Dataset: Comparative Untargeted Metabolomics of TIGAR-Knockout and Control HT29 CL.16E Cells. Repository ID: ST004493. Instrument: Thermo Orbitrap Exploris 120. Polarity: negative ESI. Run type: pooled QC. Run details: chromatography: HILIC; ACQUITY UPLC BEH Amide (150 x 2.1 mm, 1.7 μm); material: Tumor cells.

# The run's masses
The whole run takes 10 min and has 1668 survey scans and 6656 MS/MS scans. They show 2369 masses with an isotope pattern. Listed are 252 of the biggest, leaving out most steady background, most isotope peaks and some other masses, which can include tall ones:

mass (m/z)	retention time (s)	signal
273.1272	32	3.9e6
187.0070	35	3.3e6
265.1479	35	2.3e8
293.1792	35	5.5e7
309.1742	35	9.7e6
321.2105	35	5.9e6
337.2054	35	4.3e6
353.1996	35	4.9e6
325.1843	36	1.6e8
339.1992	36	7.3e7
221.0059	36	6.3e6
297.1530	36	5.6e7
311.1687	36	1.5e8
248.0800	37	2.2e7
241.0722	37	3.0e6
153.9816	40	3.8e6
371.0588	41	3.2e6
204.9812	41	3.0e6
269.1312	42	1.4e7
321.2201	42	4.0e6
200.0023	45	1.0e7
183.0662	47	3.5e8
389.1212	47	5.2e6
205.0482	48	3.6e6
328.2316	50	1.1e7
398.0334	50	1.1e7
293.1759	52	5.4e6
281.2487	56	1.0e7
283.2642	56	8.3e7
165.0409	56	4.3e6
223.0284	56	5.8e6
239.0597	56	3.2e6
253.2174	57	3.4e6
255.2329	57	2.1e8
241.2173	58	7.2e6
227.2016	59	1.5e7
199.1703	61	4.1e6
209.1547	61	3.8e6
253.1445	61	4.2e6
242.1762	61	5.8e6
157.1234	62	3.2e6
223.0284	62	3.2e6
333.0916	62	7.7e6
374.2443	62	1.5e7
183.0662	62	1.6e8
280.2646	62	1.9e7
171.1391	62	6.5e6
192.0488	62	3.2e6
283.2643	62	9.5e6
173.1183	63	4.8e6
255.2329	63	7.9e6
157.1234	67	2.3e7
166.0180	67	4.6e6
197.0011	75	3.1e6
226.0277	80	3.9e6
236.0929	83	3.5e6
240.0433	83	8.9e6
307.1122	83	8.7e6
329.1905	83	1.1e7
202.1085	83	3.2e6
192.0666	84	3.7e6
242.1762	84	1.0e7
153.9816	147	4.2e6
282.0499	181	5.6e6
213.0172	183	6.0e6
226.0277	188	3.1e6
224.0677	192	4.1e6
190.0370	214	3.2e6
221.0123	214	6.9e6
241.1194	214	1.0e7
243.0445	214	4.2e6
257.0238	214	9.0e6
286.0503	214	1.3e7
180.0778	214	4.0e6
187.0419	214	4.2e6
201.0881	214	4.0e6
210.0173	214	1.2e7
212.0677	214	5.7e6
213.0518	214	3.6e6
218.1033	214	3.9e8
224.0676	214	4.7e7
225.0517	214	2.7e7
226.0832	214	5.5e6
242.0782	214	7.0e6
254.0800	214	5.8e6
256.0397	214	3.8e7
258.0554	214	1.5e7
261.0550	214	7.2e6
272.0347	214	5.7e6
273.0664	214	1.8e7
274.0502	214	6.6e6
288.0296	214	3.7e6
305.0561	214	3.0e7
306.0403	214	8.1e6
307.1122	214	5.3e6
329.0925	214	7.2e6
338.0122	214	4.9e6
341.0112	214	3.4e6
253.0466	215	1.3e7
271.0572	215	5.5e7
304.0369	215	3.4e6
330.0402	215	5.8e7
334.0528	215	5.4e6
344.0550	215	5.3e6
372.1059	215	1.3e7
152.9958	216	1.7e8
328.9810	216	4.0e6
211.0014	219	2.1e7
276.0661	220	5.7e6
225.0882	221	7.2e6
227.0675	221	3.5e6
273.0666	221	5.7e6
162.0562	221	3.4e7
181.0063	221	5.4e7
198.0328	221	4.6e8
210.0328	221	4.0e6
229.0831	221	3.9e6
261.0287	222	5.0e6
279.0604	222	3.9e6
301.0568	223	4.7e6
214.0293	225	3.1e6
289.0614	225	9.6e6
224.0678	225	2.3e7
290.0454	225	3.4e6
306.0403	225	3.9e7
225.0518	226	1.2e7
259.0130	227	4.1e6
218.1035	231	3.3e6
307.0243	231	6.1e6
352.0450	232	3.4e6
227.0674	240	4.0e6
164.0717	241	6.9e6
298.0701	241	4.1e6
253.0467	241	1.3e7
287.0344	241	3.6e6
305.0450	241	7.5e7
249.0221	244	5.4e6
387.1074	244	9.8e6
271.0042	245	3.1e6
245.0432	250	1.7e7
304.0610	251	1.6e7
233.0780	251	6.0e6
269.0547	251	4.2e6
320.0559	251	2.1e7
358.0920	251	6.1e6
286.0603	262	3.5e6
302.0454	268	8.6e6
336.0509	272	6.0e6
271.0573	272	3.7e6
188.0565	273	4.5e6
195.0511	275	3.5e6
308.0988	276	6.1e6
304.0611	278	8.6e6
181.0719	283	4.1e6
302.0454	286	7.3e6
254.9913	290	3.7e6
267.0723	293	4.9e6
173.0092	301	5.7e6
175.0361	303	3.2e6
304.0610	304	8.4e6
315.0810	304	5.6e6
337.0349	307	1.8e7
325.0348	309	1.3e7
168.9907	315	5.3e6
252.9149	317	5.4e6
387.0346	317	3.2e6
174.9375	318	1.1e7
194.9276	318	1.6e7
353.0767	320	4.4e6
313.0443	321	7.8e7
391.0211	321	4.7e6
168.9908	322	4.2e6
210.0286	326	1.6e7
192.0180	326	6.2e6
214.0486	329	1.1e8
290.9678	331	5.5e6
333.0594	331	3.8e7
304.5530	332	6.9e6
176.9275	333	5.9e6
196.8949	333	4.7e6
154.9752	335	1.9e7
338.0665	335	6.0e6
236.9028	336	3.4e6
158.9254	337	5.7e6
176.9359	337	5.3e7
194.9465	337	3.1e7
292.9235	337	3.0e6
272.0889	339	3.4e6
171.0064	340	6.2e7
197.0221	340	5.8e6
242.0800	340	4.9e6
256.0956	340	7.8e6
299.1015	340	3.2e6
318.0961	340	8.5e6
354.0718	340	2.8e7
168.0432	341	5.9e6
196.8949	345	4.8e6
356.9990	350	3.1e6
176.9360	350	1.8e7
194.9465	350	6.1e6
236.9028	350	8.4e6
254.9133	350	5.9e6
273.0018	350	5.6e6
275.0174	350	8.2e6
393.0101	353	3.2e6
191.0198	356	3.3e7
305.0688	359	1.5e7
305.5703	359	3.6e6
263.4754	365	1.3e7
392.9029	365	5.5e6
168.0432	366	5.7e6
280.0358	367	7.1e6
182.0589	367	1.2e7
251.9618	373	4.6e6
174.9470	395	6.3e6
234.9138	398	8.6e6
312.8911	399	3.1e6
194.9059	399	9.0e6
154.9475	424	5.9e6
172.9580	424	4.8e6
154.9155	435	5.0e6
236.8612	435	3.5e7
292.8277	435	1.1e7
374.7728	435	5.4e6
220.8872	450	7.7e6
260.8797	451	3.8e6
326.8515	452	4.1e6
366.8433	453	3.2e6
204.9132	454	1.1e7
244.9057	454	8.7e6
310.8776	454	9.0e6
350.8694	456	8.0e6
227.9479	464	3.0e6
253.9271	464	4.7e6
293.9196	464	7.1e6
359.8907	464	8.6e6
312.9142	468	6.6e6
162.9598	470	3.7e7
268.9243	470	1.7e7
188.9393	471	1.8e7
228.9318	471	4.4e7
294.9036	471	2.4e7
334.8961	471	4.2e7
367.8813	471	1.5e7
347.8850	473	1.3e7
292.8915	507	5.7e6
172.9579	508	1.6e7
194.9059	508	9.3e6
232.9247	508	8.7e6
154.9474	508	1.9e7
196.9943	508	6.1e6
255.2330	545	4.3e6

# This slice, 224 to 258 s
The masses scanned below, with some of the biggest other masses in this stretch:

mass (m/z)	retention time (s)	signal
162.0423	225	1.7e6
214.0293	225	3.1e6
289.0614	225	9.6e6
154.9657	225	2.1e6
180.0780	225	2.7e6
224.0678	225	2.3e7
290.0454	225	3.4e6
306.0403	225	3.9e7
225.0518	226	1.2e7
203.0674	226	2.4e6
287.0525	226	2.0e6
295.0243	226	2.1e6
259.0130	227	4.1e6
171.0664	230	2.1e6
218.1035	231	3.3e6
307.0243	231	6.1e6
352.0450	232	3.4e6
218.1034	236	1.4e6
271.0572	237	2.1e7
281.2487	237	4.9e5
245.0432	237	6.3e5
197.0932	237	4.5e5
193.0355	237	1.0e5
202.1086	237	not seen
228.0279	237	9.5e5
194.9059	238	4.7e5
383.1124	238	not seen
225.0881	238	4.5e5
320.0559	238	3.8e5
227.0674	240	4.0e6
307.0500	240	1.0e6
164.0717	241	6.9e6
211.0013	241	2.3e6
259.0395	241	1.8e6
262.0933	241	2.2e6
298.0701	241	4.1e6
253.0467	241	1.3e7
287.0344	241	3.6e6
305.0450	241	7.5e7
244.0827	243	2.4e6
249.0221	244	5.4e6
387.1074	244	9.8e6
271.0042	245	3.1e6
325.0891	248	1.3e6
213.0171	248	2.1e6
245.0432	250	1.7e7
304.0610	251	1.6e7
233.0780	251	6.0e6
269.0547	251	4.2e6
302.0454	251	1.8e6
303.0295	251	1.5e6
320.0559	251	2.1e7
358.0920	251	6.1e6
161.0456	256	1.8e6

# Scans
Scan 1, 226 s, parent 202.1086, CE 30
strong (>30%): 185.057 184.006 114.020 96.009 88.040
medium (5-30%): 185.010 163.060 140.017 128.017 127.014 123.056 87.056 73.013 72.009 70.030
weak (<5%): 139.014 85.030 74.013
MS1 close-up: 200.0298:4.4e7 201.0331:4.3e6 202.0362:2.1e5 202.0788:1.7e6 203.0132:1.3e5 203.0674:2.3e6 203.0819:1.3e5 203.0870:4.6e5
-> Ion formula C9H16NO4-; adduct and structure open.
Peak formulas, by exact mass:
- m/z 114.020 C4H4NO3- (loss of C5H12O)
- m/z 96.009 C4H2NO2-
- m/z 88.040 C3H6NO2-
- m/z 72.009 C2H2NO2-
- m/z 70.030 C3H4NO-

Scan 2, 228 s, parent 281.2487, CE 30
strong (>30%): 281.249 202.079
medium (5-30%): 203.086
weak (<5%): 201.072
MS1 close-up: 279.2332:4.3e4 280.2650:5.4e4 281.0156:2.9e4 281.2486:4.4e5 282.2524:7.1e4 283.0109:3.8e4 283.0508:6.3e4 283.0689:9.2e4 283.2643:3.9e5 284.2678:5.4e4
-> Ion formula C18H33O2-; adduct and structure open.

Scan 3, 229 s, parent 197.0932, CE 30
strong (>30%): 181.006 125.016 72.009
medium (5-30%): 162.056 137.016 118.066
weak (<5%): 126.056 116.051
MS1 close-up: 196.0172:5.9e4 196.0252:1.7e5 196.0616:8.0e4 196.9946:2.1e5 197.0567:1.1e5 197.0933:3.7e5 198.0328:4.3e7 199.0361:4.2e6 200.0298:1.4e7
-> Fragments with one fitting formula: 118.066 C8H8N-, 72.009 C2H2NO2-. The spectrum may be mixed.

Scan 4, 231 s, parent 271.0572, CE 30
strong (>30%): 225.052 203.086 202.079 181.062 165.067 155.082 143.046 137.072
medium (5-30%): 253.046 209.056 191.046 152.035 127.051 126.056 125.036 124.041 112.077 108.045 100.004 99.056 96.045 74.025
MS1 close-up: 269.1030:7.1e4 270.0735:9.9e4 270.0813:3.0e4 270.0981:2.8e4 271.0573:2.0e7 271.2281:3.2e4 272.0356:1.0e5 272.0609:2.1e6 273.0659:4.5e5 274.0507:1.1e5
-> Ion formula C10H11N2O7-; adduct and structure open.
Peak formulas, by exact mass:
- m/z 253.046 C10H9N2O6- (loss of H2O)
- m/z 225.052 C9H9N2O5- (loss of CH2O2)
- m/z 209.056 C9H9N2O4- (loss of CH2O3)
- m/z 191.046 C9H7N2O3- (loss of CH4O4)
- m/z 181.062 C8H9N2O3- (loss of C2H2O4)
- m/z 165.067 C8H9N2O2-
- m/z 155.082 C7H11N2O2-
- m/z 152.035 C7H6NO3-
- m/z 143.046 C5H7N2O3-
- m/z 137.072 C7H9N2O-
- m/z 127.051 C5H7N2O2-
- m/z 126.056 C6H8NO2-
- m/z 125.036 C5H5N2O2-
- m/z 124.041 C6H6NO2-
- m/z 108.045 C6H6NO-
- m/z 100.004 C3H2NO3-
- m/z 99.056 C4H7N2O-
- m/z 96.045 C5H6NO-
- m/z 74.025 C2H4NO2-

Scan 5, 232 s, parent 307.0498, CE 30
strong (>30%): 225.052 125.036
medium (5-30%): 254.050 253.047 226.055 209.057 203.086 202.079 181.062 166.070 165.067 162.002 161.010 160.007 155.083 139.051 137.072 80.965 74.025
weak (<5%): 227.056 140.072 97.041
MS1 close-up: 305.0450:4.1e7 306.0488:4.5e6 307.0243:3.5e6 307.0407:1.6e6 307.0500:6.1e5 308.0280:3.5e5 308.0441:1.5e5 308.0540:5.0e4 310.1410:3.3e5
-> Fragments with one fitting formula: 139.051 C6H7N2O2-, 137.072 C7H9N2O-, 125.036 C5H5N2O2-, 74.025 C2H4NO2-. The spectrum may be mixed.

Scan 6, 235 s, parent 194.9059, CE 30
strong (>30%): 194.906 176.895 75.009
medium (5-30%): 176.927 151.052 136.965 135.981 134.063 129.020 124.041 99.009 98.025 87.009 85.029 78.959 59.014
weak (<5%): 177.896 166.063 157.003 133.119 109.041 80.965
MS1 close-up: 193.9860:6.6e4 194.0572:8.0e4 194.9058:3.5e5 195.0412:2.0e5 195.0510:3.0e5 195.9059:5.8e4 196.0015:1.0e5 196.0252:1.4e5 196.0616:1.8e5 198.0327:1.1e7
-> Precursor loses H2O to 176.895. The spectrum may be mixed.

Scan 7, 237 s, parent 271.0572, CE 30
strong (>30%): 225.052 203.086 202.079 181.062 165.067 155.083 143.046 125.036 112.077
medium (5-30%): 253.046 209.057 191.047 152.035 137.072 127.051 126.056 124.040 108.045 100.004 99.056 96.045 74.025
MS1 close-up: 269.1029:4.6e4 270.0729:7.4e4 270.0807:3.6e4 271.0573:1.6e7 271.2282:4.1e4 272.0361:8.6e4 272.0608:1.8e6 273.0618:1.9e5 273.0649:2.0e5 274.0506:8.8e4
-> Ion formula C10H11N2O7-; adduct and structure open.
Peak formulas, by exact mass:
- m/z 253.046 C10H9N2O6- (loss of H2O)
- m/z 225.052 C9H9N2O5- (loss of CH2O2)
- m/z 209.057 C9H9N2O4- (loss of CH2O3)
- m/z 191.047 C9H7N2O3- (loss of CH4O4)
- m/z 181.062 C8H9N2O3- (loss of C2H2O4)
- m/z 165.067 C8H9N2O2-
- m/z 155.083 C7H11N2O2-
- m/z 152.035 C7H6NO3-
- m/z 143.046 C5H7N2O3-
- m/z 137.072 C7H9N2O-
- m/z 127.051 C5H7N2O2-
- m/z 126.056 C6H8NO2-
- m/z 125.036 C5H5N2O2-
- m/z 124.040 C6H6NO2-
- m/z 108.045 C6H6NO-
- m/z 100.004 C3H2NO3-
- m/z 99.056 C4H7N2O-
- m/z 96.045 C5H6NO-
- m/z 74.025 C2H4NO2-

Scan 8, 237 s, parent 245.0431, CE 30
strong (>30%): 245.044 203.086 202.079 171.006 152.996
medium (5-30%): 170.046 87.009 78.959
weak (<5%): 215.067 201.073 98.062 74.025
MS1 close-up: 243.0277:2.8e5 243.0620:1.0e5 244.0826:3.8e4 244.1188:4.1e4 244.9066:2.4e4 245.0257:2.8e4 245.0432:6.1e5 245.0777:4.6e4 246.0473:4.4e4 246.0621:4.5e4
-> Ion formula C6H14O8P-; adduct and structure open.
Peak formulas, by exact mass:
- m/z 245.044 precursor
- m/z 171.006 C3H8O6P- (loss of C3H6O2)
- m/z 152.996 C3H6O5P- (loss of C3H8O3)
- m/z 87.009 C3H3O3-
- m/z 78.959 O3P-

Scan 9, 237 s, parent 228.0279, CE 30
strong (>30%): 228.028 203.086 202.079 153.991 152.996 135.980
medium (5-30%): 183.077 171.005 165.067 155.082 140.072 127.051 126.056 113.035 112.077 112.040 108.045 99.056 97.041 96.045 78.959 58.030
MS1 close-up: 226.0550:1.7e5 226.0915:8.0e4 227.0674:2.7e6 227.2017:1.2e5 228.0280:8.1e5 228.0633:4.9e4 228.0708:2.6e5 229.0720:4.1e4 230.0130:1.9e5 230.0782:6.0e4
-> Ion formula C5H11NO7P-; adduct and structure open.

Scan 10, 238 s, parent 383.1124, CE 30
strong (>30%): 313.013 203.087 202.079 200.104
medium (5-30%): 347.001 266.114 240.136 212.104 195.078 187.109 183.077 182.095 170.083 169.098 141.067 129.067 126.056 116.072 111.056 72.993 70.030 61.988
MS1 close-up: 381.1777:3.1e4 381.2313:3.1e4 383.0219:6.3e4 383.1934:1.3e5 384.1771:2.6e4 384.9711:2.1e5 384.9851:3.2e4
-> Fragments with one fitting formula: 169.098 C8H13N2O2-, 141.067 C6H9N2O2-, 129.067 C5H9N2O2-, 126.056 C6H8NO2-, 116.072 C5H10NO2-, 111.056 C5H7N2O-, 72.993 C2HO3-, 70.030 C3H4NO-.

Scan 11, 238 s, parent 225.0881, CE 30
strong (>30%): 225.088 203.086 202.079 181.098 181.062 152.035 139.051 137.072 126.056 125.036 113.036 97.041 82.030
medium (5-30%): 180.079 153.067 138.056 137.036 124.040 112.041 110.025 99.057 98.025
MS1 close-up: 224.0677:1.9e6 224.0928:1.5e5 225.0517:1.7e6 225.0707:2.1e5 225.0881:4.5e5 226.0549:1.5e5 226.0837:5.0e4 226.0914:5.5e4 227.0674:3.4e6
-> Ion C10H13N2O4-, likely [M-H]- of C10H14N2O4; structure open.
Peak formulas, by exact mass:
- m/z 225.088 precursor
- m/z 181.098 C9H13N2O2- (loss of CO2)
- m/z 181.062 C8H9N2O3- (loss of C2H4O)
- m/z 153.067 C7H9N2O2- (loss of C3H4O2)
- m/z 152.035 C7H6NO3- (loss of C3H7NO)
- m/z 139.051 C6H7N2O2- (loss of C4H6O2)
- m/z 138.056 C7H8NO2- (loss of C3H5NO2)
- m/z 137.072 C7H9N2O- (loss of C3H4O3)
- m/z 137.036 C6H5N2O2- (loss of C4H8O2)
- m/z 126.056 C6H8NO2- (loss of C4H5NO2)
- m/z 125.036 C5H5N2O2-
- m/z 124.040 C6H6NO2-
- m/z 113.036 C4H5N2O2-
- m/z 112.041 C5H6NO2-
- m/z 110.025 C5H4NO2-
- m/z 99.057 C4H7N2O-
- m/z 98.025 C4H4NO2-
- m/z 97.041 C4H5N2O-
- m/z 82.030 C4H4NO-

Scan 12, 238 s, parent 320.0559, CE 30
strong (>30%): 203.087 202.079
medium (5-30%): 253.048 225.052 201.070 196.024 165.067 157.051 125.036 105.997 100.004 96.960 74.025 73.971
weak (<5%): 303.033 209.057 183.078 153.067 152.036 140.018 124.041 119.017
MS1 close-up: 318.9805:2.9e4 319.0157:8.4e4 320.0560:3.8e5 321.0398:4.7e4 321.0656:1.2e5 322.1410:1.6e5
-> Ion formula C10H14N3O7S-; adduct and structure open. Class: Carboxylic acids and derivatives.
Peak formulas, by exact mass:
- m/z 225.052 C9H9N2O5- (loss of CH5NO2S)
- m/z 201.070 C8H13N2O2S-
- m/z 165.067 C8H9N2O2-
- m/z 157.051 C7H9O4-
- m/z 152.036 C7H6NO3-
- m/z 140.018 C6H6NOS-
- m/z 125.036 C5H5N2O2-
- m/z 119.017 C4H7O2S-
- m/z 105.997 C2H4NO2S-
- m/z 100.004 C3H2NO3-
- m/z 96.960 HO4S-
- m/z 74.025 C2H4NO2-
- m/z 73.971 CNOS-

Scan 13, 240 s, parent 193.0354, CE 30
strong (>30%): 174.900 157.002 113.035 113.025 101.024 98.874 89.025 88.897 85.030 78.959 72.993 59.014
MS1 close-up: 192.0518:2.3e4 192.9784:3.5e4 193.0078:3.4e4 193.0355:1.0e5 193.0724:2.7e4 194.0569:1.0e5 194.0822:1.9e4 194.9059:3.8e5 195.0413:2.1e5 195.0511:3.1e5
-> Ion formula C6H9O7-; adduct and structure open.
Peak formulas, by exact mass:
- m/z 113.025 C5H5O3- (loss of CH4O4)
- m/z 101.024 C4H5O3- (loss of C2H4O4)
- m/z 89.025 C3H5O3-
- m/z 85.030 C4H5O2-
- m/z 72.993 C2HO3-
- m/z 59.014 C2H3O2-

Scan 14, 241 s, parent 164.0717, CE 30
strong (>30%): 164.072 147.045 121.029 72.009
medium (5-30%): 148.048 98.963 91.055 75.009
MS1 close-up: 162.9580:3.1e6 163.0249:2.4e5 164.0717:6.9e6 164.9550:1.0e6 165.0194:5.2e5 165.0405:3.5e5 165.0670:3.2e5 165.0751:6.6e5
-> Phenylalanine, C9H11NO2, [M-H]-, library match (level 2). SMILES NC(Cc1ccccc1)C(=O)O.
Peak formulas, by exact mass:
- m/z 164.072 precursor
- m/z 147.045 C9H7O2- (loss of NH3)
- m/z 121.029 C7H5O2- (loss of C2H5N)
- m/z 91.055 C7H7- (piece *Cc1ccccc1)
- m/z 72.009 C2H2NO2- (loss of C7H8)

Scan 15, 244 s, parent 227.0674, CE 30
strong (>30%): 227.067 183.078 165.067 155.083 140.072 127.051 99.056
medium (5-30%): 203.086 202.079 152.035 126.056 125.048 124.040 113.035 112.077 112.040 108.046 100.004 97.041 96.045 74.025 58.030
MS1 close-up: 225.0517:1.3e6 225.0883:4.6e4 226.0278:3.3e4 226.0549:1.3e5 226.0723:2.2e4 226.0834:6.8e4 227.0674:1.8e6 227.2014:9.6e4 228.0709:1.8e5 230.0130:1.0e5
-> Elutes with scan 14, and the two masses fit one molecule, C9H11NO2, as [M-H]- there and [M+NO3]- here. So this ion is probably C9H11N2O5-.
Peak formulas, by exact mass:
- m/z 227.067 precursor
- m/z 183.078 C8H11N2O3- (loss of CO2)
- m/z 165.067 C8H9N2O2- (loss of CH2O3)
- m/z 155.083 C7H11N2O2- (loss of C2O3)
- m/z 152.035 C7H6NO3- (loss of C2H5NO2)
- m/z 140.072 C7H10NO2- (loss of C2HNO3)
- m/z 127.051 C5H7N2O2-
- m/z 126.056 C6H8NO2-
- m/z 125.048 C6H7NO2-•
- m/z 124.040 C6H6NO2-
- m/z 113.035 C4H5N2O2-
- m/z 112.077 C6H10NO-
- m/z 112.040 C5H6NO2-
- m/z 108.046 C6H6NO-
- m/z 100.004 C3H2NO3-
- m/z 99.056 C4H7N2O-
- m/z 97.041 C4H5N2O-
- m/z 96.045 C5H6NO-
- m/z 74.025 C2H4NO2-
- m/z 58.030 C2H4NO-

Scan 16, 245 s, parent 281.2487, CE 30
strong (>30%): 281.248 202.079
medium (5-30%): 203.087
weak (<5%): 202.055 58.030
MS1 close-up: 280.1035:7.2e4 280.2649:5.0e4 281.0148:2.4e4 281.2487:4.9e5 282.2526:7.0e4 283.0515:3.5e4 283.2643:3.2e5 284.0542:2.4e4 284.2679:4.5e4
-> Ion formula C18H33O2-; adduct and structure open.

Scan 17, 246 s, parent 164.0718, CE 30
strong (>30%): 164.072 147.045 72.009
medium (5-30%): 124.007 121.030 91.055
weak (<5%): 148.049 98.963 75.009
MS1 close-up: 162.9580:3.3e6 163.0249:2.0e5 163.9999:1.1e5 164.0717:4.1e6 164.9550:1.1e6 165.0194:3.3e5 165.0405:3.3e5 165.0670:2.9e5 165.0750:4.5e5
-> Level 2: Phenylalanine | C9H11NO2 | [M-H]- | NC(Cc1ccccc1)C(=O)O.
Peak formulas, by exact mass:
- m/z 164.072 precursor
- m/z 147.045 C9H7O2- (loss of NH3)
- m/z 121.030 C7H5O2- (loss of C2H5N)
- m/z 91.055 C7H7- (piece *Cc1ccccc1)
- m/z 72.009 C2H2NO2- (loss of C7H8)

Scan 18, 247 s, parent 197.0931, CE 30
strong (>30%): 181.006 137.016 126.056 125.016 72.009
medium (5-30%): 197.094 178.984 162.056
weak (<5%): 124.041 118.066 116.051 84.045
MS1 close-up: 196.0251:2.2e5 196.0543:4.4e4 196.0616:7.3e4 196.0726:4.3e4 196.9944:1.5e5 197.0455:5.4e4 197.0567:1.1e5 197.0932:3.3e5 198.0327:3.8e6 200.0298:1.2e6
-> Fragments with one fitting formula: 126.056 C6H8NO2-, 72.009 C2H2NO2-. The spectrum may be mixed.

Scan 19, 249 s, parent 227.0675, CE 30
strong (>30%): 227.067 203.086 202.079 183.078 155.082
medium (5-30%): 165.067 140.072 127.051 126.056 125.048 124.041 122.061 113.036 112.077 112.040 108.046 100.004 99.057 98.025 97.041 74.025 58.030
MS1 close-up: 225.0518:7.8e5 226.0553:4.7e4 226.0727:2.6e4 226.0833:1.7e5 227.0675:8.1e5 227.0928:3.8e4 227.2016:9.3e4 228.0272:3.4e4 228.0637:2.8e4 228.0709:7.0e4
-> Elutes with scan 14, and together they fit one molecule, C9H11NO2, as [M-H]- there and [M+NO3]- here. The ion is then C9H11N2O5-.
Peak formulas, by exact mass:
- m/z 227.067 precursor
- m/z 183.078 C8H11N2O3- (loss of CO2)
- m/z 165.067 C8H9N2O2- (loss of CH2O3)
- m/z 155.082 C7H11N2O2- (loss of C2O3)
- m/z 140.072 C7H10NO2- (loss of C2HNO3)
- m/z 127.051 C5H7N2O2-
- m/z 126.056 C6H8NO2-
- m/z 125.048 C6H7NO2-•
- m/z 124.041 C6H6NO2-
- m/z 122.061 C7H8NO-
- m/z 113.036 C4H5N2O2-
- m/z 112.077 C6H10NO-
- m/z 112.040 C5H6NO2-
- m/z 108.046 C6H6NO-
- m/z 100.004 C3H2NO3-
- m/z 99.057 C4H7N2O-
- m/z 98.025 C4H4NO2-
- m/z 97.041 C4H5N2O-
- m/z 74.025 C2H4NO2-
- m/z 58.030 C2H4NO-

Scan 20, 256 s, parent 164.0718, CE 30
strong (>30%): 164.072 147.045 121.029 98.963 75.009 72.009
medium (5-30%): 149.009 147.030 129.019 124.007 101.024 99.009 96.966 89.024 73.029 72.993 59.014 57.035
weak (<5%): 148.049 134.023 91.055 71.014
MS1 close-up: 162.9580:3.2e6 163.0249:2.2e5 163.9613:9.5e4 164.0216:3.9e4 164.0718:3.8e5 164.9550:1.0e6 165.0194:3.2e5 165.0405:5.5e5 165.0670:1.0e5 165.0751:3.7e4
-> Tentatively Phenylalanine, NC(Cc1ccccc1)C(=O)O (C9H11NO2, [M-H]-). A better scan would help confirm this.
Candidates for C9H11NO2 [M-H]-, with the chance of each:
- Phenylalanine, NC(Cc1ccccc1)C(=O)O: 60%
- something else: 40%
Peak formulas, by exact mass:
- m/z 164.072 precursor
- m/z 147.045 C9H7O2- (loss of NH3)
- m/z 121.029 C7H5O2- (loss of C2H5N)
- m/z 91.055 C7H7- (loss of C2H3NO2)
- m/z 73.029 C3H5O2- (loss of C6H5N)
- m/z 72.009 C2H2NO2- (loss of C7H8)
- m/z 71.014 C3H3O2- (loss of C6H7N)
- m/z 59.014 C2H3O2-
- m/z 57.035 C3H5O-

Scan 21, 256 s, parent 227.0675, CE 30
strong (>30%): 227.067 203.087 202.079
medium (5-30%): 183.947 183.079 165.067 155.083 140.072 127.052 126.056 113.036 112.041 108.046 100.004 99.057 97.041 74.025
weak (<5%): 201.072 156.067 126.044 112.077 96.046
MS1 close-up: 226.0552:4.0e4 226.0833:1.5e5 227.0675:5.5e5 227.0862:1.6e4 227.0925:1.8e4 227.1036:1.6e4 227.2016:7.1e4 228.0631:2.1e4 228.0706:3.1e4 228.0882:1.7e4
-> This mass peaks at the same time as that of scan 14, and the two masses fit one molecule, C9H11NO2, as [M-H]- there and [M+NO3]- here. The ion is then C9H11N2O5-.

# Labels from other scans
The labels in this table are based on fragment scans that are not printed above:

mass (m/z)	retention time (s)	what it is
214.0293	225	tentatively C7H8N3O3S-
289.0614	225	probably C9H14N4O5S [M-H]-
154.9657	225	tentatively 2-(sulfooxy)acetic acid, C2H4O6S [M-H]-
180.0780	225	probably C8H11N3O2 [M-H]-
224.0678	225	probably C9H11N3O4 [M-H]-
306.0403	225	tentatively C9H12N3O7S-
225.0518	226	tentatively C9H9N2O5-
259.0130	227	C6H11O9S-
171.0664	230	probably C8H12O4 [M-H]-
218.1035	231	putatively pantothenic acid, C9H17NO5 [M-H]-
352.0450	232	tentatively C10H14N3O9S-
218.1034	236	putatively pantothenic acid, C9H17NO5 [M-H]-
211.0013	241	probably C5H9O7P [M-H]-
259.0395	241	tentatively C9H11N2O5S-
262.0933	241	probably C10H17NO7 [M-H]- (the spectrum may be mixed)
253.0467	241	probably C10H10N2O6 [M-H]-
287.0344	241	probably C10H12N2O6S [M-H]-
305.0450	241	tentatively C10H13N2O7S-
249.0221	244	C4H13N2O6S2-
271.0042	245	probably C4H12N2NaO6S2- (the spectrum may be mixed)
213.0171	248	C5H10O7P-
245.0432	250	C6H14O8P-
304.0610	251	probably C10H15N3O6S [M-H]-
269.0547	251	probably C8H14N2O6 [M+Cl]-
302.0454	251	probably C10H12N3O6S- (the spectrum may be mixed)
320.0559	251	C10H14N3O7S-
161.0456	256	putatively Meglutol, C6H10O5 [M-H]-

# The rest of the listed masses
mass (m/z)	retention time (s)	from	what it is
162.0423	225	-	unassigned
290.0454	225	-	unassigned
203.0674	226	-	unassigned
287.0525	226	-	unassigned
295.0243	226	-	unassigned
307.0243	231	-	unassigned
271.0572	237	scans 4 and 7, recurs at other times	C10H11N2O7- (perhaps background, or a peak's tail)
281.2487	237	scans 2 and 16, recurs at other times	probably C18H33O2- (perhaps background, or a peak's tail)
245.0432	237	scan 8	C6H14O8P-
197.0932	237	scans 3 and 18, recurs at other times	unassigned (perhaps background, or a peak's tail)
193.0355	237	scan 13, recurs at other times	C6H9O7- (perhaps background, or a peak's tail)
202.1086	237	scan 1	C9H16NO4- (not in the survey scan, so doubtful)
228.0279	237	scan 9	probably C5H11NO7P-
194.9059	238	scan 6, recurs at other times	unassigned (perhaps background, or a peak's tail)
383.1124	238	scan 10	unassigned
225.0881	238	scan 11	probably C10H14N2O4 [M-H]-
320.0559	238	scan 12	C10H14N3O7S-
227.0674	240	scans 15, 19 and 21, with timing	probably [M+NO3]- of the molecule that gives 164.0717 (putatively Phenylalanine)
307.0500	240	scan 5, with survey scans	probably an isotope peak of 305.0450
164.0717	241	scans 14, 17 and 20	putatively Phenylalanine, C9H11NO2 [M-H]-
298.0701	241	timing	probably [M+Cl]- of the molecule that gives 262.0933 (C10H17NO7)
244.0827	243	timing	probably [M-H-H2O]- of the molecule that gives 262.0933 (C10H17NO7)
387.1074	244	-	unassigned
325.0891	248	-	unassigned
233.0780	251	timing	probably [M-H]- of the molecule that gives 269.0547 (C8H14N2O6)
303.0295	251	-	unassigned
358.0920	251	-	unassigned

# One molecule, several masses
- At 241 s, 2 masses probably come from one molecule, putatively Phenylalanine (C9H11NO2): 164.0717 [M-H]- and 227.0674 [M+NO3]-.
- At 241 s, 3 masses probably come from one molecule, C10H17NO7: 262.0933 [M-H]-, 298.0701 [M+Cl]- and 244.0827 [M-H-H2O]-.
- At 251 s, 2 masses probably come from one molecule, C8H14N2O6: 269.0547 [M+Cl]- and 233.0780 [M-H]-.